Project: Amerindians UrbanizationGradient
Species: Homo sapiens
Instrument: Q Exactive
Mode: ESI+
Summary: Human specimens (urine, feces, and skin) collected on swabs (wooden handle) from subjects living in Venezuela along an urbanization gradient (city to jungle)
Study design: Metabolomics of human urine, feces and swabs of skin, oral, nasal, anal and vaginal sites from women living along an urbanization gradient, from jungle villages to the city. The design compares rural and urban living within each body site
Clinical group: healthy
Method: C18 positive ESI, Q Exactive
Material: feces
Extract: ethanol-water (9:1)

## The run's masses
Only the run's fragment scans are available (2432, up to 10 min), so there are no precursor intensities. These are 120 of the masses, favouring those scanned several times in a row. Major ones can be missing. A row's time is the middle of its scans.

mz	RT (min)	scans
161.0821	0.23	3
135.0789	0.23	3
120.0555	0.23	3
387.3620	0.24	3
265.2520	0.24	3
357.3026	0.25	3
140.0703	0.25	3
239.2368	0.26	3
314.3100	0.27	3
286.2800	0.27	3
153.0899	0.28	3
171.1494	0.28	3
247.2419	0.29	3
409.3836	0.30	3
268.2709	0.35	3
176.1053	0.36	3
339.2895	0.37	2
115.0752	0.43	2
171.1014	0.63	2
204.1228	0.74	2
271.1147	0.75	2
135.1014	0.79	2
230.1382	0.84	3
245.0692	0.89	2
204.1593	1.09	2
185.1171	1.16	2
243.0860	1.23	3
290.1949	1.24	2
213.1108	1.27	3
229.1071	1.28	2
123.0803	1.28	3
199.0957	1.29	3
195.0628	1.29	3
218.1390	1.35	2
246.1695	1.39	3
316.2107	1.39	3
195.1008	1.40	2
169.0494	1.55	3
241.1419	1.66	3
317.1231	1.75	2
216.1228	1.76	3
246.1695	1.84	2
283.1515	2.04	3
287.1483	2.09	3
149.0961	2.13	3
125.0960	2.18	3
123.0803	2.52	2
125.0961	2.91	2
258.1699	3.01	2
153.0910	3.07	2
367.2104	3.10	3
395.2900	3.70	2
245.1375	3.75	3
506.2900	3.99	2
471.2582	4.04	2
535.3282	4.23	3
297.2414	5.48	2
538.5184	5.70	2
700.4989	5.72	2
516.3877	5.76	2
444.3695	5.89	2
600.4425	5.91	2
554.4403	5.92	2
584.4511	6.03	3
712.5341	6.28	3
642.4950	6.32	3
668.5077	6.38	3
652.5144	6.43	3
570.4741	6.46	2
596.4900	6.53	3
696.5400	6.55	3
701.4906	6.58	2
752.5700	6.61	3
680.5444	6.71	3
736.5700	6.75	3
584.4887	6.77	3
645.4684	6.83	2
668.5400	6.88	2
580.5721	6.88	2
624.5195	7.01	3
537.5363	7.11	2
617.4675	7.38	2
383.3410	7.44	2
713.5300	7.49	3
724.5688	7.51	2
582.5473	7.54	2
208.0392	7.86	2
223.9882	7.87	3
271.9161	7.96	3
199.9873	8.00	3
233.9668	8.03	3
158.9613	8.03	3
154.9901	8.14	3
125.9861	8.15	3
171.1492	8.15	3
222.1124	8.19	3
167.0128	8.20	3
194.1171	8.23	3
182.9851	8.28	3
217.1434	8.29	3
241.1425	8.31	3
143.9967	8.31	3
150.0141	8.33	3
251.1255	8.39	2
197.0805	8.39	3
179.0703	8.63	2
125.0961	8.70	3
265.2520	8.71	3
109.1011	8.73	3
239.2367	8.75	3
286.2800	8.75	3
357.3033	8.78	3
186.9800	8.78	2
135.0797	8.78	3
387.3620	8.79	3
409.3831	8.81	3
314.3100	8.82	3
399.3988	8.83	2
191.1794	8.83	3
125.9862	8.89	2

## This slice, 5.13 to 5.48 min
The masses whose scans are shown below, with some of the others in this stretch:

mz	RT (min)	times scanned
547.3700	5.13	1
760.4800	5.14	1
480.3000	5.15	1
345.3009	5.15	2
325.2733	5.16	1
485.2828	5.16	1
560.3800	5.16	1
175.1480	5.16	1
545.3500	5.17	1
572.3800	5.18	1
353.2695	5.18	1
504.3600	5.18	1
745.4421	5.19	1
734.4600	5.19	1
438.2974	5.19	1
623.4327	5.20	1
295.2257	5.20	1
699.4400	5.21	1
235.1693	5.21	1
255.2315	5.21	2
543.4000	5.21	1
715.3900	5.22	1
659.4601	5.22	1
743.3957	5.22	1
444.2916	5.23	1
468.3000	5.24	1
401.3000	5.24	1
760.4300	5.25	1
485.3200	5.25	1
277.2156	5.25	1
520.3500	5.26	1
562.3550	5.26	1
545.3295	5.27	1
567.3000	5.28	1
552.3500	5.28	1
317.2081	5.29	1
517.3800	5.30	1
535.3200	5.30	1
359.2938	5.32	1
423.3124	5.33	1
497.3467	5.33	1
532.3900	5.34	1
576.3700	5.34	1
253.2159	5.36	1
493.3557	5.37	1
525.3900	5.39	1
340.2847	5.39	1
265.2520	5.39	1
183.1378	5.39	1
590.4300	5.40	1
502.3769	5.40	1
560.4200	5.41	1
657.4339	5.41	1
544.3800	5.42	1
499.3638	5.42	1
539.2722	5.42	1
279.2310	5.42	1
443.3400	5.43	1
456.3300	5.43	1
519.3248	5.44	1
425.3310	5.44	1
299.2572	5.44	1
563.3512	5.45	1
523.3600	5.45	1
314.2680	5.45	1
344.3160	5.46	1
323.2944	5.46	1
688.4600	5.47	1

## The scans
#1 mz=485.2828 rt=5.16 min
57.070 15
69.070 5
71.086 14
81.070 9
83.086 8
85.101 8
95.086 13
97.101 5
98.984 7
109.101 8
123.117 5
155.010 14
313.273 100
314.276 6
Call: Small ions: 109.101 C8H13+, 95.086 C7H11+, 85.101 C6H13+, 83.086 C6H11+, 81.070 C6H9+, 71.086 C5H11+, 69.070 C5H9+, 57.070 C4H9+. Formula: undetermined. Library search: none.

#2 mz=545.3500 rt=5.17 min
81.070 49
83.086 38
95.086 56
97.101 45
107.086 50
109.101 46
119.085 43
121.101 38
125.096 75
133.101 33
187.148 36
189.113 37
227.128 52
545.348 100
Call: Small ions: 119.085 C9H11+, 109.101 C8H13+, 107.086 C8H11+, 97.101 C7H13+, 95.086 C7H11+, 83.086 C6H11+, 81.070 C6H9+. Tentative formulas, best first: C29H53O7S+, score 0.21. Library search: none.

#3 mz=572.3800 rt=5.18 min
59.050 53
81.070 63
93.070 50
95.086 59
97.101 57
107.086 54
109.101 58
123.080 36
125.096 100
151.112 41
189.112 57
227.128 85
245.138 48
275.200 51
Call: Likely formula C30H50O9 ([M+NH4]+, ion C30H54NO9+). This scan alone may not settle the call. Estimated probability 0.73.
Peak formulas, by exact mass:
- 59.050 = C3H7O+
- 81.070 = C6H9+
- 93.070 = C7H9+
- 95.086 = C7H11+
- 97.101 = C7H13+
- 107.086 = C8H11+
- 109.101 = C8H13+
- 151.112 = C10H15O+
- 189.112 = C9H17O4+
- 227.128 = C12H19O4+
- 245.138 = C12H21O5+
- 275.200 = C18H27O2+

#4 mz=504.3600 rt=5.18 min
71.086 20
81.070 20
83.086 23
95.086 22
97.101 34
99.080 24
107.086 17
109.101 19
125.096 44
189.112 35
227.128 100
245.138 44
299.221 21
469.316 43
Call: Small ions: 109.101 C8H13+, 107.086 C8H11+, 97.101 C7H13+, 95.086 C7H11+, 83.086 C6H11+, 81.070 C6H9+, 71.086 C5H11+. Formula: undetermined. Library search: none.

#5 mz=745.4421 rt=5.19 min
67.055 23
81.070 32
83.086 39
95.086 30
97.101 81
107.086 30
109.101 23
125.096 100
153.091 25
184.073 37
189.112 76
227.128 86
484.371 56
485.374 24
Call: Small ions: 109.101 C8H13+, 107.086 C8H11+, 97.101 C7H13+, 95.086 C7H11+, 83.086 C6H11+, 81.070 C6H9+, 67.055 C5H7+. Tentative formulas, best first: C42H66O9P+, score 0.15. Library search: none.

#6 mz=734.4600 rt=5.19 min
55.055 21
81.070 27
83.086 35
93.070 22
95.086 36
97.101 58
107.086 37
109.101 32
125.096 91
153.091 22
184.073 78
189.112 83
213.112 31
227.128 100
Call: Small ions: 109.101 C8H13+, 107.086 C8H11+, 97.101 C7H13+, 95.086 C7H11+, 93.070 C7H9+, 83.086 C6H11+, 81.070 C6H9+, 55.055 C4H7+. Tentative formulas, best first: C37H69NO11P+, score 0.15. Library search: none.

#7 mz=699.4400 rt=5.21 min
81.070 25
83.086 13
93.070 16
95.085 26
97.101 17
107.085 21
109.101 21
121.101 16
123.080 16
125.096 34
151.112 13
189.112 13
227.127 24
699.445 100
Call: Small ions: 109.101 C8H13+, 107.085 C8H11+, 97.101 C7H13+, 95.085 C7H11+, 93.070 C7H9+, 83.086 C6H11+, 81.070 C6H9+. Formula: undetermined. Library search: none.

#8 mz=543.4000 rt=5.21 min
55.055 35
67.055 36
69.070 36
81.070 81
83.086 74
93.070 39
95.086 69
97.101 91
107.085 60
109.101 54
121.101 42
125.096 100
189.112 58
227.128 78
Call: Small ions: 109.101 C8H13+, 107.085 C8H11+, 97.101 C7H13+, 95.086 C7H11+, 93.070 C7H9+, 83.086 C6H11+, 81.070 C6H9+, 69.070 C5H9+, 67.055 C5H7+, 55.055 C4H7+. Tentative formulas, best first: C29H55N2O7+, score 0.16. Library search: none.

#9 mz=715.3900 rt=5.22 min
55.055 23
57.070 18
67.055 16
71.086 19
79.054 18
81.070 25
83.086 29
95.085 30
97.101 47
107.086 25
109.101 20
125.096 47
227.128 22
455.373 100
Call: Small ions: 109.101 C8H13+, 107.086 C8H11+, 97.101 C7H13+, 95.085 C7H11+, 83.086 C6H11+, 81.070 C6H9+, 79.054 C6H7+, 71.086 C5H11+, 67.055 C5H7+, 57.070 C4H9+, 55.055 C4H7+. Tentative formulas, best first: C36H59O14+, score 0.21. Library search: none.

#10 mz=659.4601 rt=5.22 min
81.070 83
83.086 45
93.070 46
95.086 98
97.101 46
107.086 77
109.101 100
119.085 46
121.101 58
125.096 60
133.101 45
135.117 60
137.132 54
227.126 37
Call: Small ions: 137.132 C10H17+, 119.085 C9H11+, 109.101 C8H13+, 107.086 C8H11+, 97.101 C7H13+, 95.086 C7H11+, 93.070 C7H9+, 83.086 C6H11+, 81.070 C6H9+. Formula: undetermined. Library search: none.

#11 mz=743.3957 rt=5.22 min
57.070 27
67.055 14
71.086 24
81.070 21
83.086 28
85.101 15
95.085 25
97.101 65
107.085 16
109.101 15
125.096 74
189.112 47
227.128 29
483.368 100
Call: Tentatively the lipid PI 25:1;O2 (C34H63O15P, [M+H]+). Estimated probability 0.65.
Peak formulas, by exact mass:
- 57.070 = C4H9+
- 67.055 = C5H7+
- 71.086 = C5H11+
- 81.070 = C6H9+
- 83.086 = C6H11+
- 85.101 = C6H13+
- 95.085 = C7H11+
- 97.101 = C7H13+
- 107.085 = C8H11+
- 109.101 = C8H13+
- 189.112 = C9H17O4+
- 227.128 = C12H19O4+
- 483.368 = C28H51O6+

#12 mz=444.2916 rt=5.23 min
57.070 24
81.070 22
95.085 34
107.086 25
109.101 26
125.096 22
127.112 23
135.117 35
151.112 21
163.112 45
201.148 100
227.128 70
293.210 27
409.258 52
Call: Small ions: 109.101 C8H13+, 107.086 C8H11+, 95.085 C7H11+, 81.070 C6H9+, 57.070 C4H9+. Formula: undetermined. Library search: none.

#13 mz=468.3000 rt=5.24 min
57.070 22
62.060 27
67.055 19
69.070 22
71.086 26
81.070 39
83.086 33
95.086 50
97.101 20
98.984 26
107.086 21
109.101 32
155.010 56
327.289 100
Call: Small ions: 109.101 C8H13+, 107.086 C8H11+, 97.101 C7H13+, 95.086 C7H11+, 83.086 C6H11+, 81.070 C6H9+, 71.086 C5H11+, 69.070 C5H9+, 67.055 C5H7+, 62.060 C2H8NO+, 57.070 C4H9+. Formula: undetermined. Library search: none.

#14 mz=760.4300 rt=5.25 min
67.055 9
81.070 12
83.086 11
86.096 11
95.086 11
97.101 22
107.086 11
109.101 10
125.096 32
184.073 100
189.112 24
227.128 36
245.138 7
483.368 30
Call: Small ions: 109.101 C8H13+, 107.086 C8H11+, 97.101 C7H13+, 95.086 C7H11+, 86.096 C5H12N+, 83.086 C6H11+, 81.070 C6H9+, 67.055 C5H7+. Formula: undetermined. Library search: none.

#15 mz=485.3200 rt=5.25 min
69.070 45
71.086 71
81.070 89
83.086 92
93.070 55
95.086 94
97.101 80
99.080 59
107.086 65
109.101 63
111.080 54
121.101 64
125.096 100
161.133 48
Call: Tentative composition C28H46NaO5+. This ion alone may not settle the call. Estimated probability 0.60.
Peak formulas, by exact mass:
- 69.070 = C5H9+
- 71.086 = C5H11+
- 81.070 = C6H9+
- 83.086 = C6H11+
- 93.070 = C7H9+
- 95.086 = C7H11+
- 97.101 = C7H13+
- 99.080 = C6H11O+
- 107.086 = C8H11+
- 109.101 = C8H13+
- 111.080 = C7H11O+
- 161.133 = C12H17+

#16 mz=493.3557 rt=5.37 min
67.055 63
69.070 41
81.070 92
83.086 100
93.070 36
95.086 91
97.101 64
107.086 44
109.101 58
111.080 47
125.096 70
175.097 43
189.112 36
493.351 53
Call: Small ions: 109.101 C8H13+, 107.086 C8H11+, 97.101 C7H13+, 95.086 C7H11+, 93.070 C7H9+, 83.086 C6H11+, 81.070 C6H9+, 69.070 C5H9+, 67.055 C5H7+. Tentative formulas, best first: C26H53O6S+, score 0.29. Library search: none.

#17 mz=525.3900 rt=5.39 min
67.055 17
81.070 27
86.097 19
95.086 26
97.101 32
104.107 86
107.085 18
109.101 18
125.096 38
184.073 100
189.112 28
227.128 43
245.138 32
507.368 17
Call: Small ions: 109.101 C8H13+, 107.085 C8H11+, 104.107 C5H14NO+, 97.101 C7H13+, 95.086 C7H11+, 86.097 C5H12N+, 81.070 C6H9+, 67.055 C5H7+. Formula: undetermined. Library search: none.

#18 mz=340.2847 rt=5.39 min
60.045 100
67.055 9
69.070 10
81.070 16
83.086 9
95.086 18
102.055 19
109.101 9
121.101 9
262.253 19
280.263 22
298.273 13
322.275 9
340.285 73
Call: Tentatively the lipid Cer 20:2;O2 (C20H37NO3, [M+H]+). Estimated probability 0.58.
Peak formulas, by exact mass:
- 60.045 = C2H6NO+
- 67.055 = C5H7+
- 69.070 = C5H9+
- 81.070 = C6H9+
- 83.086 = C6H11+
- 95.086 = C7H11+
- 102.055 = C4H8NO2+
- 109.101 = C8H13+
- 262.253 = C18H32N+ (loss of C2H6O3)
- 280.263 = C18H34NO+ (loss of C2H4O2)
- 298.273 = C18H36NO2+ (loss of C2H2O)
- 322.275 = C20H36NO2+ (loss of H2O)
- 340.285 = precursor

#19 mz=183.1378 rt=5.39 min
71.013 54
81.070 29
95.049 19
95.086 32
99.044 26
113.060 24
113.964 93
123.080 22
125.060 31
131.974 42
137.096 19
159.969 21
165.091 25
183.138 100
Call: Likely formula C11H18O2 ([M+H]+, ion C11H19O2+). Estimated probability 0.74.
Peak formulas, by exact mass:
- 71.013 = C3H3O2+
- 81.070 = C6H9+
- 95.049 = C6H7O+ (loss of C5H12O)
- 95.086 = C7H11+ (loss of C4H8O2)
- 99.044 = C5H7O2+ (loss of C6H12)
- 113.060 = C6H9O2+ (loss of C5H10)
- 125.060 = C7H9O2+ (loss of C4H10)
- 137.096 = C9H13O+ (loss of C2H6O)
- 183.138 = precursor

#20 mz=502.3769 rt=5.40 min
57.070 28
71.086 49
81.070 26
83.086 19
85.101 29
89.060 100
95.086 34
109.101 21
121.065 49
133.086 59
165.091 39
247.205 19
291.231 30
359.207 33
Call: [M+NH4]+ of C27H48O7; a weak lead is CCCCCCCCCc1ccc(OCCOCCOCCOCCOCCOCCO)cc1 or something close to it. Estimated probability 0.52.
Possible structures for C27H48O7 [M+NH4]+ (probability):
- 0.19 CCCCCCCCCc1ccc(OCCOCCOCCOCCOCCOCCO)cc1
- 0.06 CCCCCCC(C)(C)c1ccc(OCCOCCOCCOCCOCCOCCO)cc1
- 0.03 CCCCCCCCCc1ccccc1OCCOCCOCCOCCOCCOCCO
- 0.72 none of these
Peak formulas, by exact mass:
- 57.070 = C4H9+
- 71.086 = C5H11+
- 81.070 = C6H9+
- 83.086 = C6H11+
- 85.101 = C6H13+
- 95.086 = C7H11+
- 109.101 = C8H13+
- 121.065 = C8H9O+
- 165.091 = C10H13O2+
- 247.205 = C17H27O+
- 359.207 = C18H31O7+

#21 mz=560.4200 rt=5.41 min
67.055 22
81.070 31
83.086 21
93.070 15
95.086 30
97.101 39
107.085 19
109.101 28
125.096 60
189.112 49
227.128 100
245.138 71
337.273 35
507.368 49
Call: Tentative composition C30H58NO8+.
Peak formulas, by exact mass:
- 67.055 = C5H7+
- 81.070 = C6H9+
- 83.086 = C6H11+
- 93.070 = C7H9+
- 95.086 = C7H11+
- 97.101 = C7H13+
- 107.085 = C8H11+
- 109.101 = C8H13+
- 189.112 = C9H17O4+
- 227.128 = C12H19O4+
- 245.138 = C12H21O5+
- 337.273 = C21H37O3+
- 507.368 = C30H51O6+ (loss of 2 H2O + NH3)

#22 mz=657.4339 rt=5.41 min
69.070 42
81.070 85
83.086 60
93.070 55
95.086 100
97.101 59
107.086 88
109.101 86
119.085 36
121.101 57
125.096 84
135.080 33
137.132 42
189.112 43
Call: Small ions: 137.132 C10H17+, 119.085 C9H11+, 109.101 C8H13+, 107.086 C8H11+, 97.101 C7H13+, 95.086 C7H11+, 93.070 C7H9+, 83.086 C6H11+, 81.070 C6H9+, 69.070 C5H9+. Tentative formulas, best first: C39H61O8+, score 0.24. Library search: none.

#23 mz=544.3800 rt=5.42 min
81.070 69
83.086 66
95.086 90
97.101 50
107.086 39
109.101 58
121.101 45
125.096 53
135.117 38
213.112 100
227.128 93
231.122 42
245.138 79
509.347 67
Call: Small ions: 109.101 C8H13+, 107.086 C8H11+, 97.101 C7H13+, 95.086 C7H11+, 83.086 C6H11+, 81.070 C6H9+. Formula: undetermined. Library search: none.

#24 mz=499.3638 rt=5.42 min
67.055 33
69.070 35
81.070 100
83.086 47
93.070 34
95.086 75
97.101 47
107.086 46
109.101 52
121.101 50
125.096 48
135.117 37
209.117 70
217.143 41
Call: Tentative formulas, best first: C28H51O7+, score 0.85; C29H47N4O3+, score 0.09. The first would be C28H50O7 as [M+H]+. If C28H51O7+: assigned ions: 217.143 C11H21O4+, 209.117 C12H17O3+, 109.101 C8H13+, 107.086 C8H11+, 97.101 C7H13+, 95.086 C7H11+, 93.070 C7H9+, 83.086 C6H11+, 81.070 C6H9+, 69.070 C5H9+, 67.055 C5H7+. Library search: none.

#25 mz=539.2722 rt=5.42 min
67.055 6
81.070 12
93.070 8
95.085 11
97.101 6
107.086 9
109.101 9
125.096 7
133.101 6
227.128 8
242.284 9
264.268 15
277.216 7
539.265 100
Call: Small ions: 109.101 C8H13+, 107.086 C8H11+, 97.101 C7H13+, 95.085 C7H11+, 93.070 C7H9+, 81.070 C6H9+, 67.055 C5H7+. Formula: undetermined. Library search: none.

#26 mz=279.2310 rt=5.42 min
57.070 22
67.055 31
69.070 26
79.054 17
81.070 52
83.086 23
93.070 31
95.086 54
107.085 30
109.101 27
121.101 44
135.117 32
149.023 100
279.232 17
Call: Ion formula C18H31O2+; adduct and structure open. Estimated probability 1.00. Class: Fatty Acyls. Possibly formed in the source.
Peak formulas, by exact mass:
- 57.070 = C4H9+
- 67.055 = C5H7+
- 69.070 = C5H9+
- 79.054 = C6H7+
- 81.070 = C6H9+
- 83.086 = C6H11+
- 93.070 = C7H9+
- 95.086 = C7H11+
- 107.085 = C8H11+
- 109.101 = C8H13+
- 279.232 = precursor

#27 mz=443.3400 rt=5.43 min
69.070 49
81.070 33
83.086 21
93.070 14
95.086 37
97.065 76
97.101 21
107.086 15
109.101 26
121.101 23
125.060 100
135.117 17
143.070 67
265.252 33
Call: Small ions: 109.101 C8H13+, 107.086 C8H11+, 97.101 C7H13+, 95.086 C7H11+, 93.070 C7H9+, 83.086 C6H11+, 81.070 C6H9+, 69.070 C5H9+. Formula: undetermined. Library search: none.

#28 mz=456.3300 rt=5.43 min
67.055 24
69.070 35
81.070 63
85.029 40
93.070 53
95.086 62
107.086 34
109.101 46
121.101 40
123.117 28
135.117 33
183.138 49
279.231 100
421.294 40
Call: Neutral losses: H2O + NH3 to 421.294. Tentative formulas, best first: C25H46NO6+, score 0.73. The first would be C25H42O6 as [M+NH4]+. If C25H46NO6+: assigned ions: 421.294 C25H41O5+, 279.231 C18H31O2+, 183.138 C11H19O2+, 123.117 C9H15+, 109.101 C8H13+, 107.086 C8H11+, 95.086 C7H11+, 93.070 C7H9+, 85.029 C4H5O2+, 81.070 C6H9+, 69.070 C5H9+, 67.055 C5H7+. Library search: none.

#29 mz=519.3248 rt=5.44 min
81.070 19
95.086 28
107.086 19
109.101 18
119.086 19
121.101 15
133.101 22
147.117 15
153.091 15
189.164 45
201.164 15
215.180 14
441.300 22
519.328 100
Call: Small ions: 147.117 C11H15+, 119.086 C9H11+, 109.101 C8H13+, 107.086 C8H11+, 95.086 C7H11+, 81.070 C6H9+. Tentative formulas, best first: C29H47N2O4S+, score 0.26. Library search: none.

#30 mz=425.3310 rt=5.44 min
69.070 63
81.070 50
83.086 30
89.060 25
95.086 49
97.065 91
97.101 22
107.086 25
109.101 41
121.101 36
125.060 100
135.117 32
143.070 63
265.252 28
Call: Small ions: 109.101 C8H13+, 107.086 C8H11+, 97.101 C7H13+, 95.086 C7H11+, 89.060 C4H9O2+, 83.086 C6H11+, 81.070 C6H9+, 69.070 C5H9+. Formula: undetermined. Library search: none.

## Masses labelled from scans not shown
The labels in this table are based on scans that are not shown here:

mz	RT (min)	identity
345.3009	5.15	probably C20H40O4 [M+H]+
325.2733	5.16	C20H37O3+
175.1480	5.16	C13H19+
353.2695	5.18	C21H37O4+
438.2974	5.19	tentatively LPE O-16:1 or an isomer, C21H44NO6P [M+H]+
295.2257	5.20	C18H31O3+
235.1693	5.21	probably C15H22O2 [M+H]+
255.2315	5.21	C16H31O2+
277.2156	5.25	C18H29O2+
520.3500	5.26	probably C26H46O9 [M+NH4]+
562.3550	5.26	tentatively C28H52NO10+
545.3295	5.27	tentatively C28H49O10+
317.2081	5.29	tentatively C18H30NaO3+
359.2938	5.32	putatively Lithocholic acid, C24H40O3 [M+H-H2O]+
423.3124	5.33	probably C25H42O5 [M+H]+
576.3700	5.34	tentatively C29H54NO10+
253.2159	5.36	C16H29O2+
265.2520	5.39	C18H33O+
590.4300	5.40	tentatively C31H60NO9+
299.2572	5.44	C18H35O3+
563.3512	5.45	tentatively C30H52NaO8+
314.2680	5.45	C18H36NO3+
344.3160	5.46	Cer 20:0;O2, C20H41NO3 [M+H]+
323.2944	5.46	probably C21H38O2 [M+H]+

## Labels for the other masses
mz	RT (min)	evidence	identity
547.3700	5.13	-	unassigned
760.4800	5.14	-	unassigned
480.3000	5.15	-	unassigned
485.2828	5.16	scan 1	unassigned
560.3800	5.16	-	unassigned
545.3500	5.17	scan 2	unassigned
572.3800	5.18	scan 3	probably C30H50O9 [M+NH4]+
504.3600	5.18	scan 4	unassigned
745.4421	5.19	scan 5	unassigned
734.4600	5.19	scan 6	unassigned
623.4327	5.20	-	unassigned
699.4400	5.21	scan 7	unassigned
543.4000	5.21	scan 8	unassigned
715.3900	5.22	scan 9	unassigned
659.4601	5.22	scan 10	unassigned
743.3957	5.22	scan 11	tentatively PI 25:1;O2, C34H63O15P [M+H]+
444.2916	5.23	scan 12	unassigned
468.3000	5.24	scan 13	unassigned
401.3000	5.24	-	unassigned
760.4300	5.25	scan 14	unassigned
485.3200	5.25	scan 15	tentatively C28H46NaO5+
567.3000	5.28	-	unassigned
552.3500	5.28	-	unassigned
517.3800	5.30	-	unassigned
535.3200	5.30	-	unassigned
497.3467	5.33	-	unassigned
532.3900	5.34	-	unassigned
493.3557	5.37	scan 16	unassigned
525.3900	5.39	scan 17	unassigned
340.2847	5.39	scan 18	tentatively Cer 20:2;O2, C20H37NO3 [M+H]+
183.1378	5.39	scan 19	probably C11H18O2 [M+H]+
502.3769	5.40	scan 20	tentatively CCCCCCCCCc1ccc(OCCOCCOCCOCCOCCOCCO)cc1 or an isomer, C27H48O7 [M+NH4]+, usually a lab contaminant
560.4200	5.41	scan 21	tentatively C30H58NO8+
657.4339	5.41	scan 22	unassigned
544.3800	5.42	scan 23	unassigned
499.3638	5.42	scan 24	unassigned
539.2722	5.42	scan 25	unassigned
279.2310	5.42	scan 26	C18H31O2+
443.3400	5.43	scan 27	unassigned
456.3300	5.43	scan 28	unassigned
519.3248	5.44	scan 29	unassigned
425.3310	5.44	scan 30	unassigned
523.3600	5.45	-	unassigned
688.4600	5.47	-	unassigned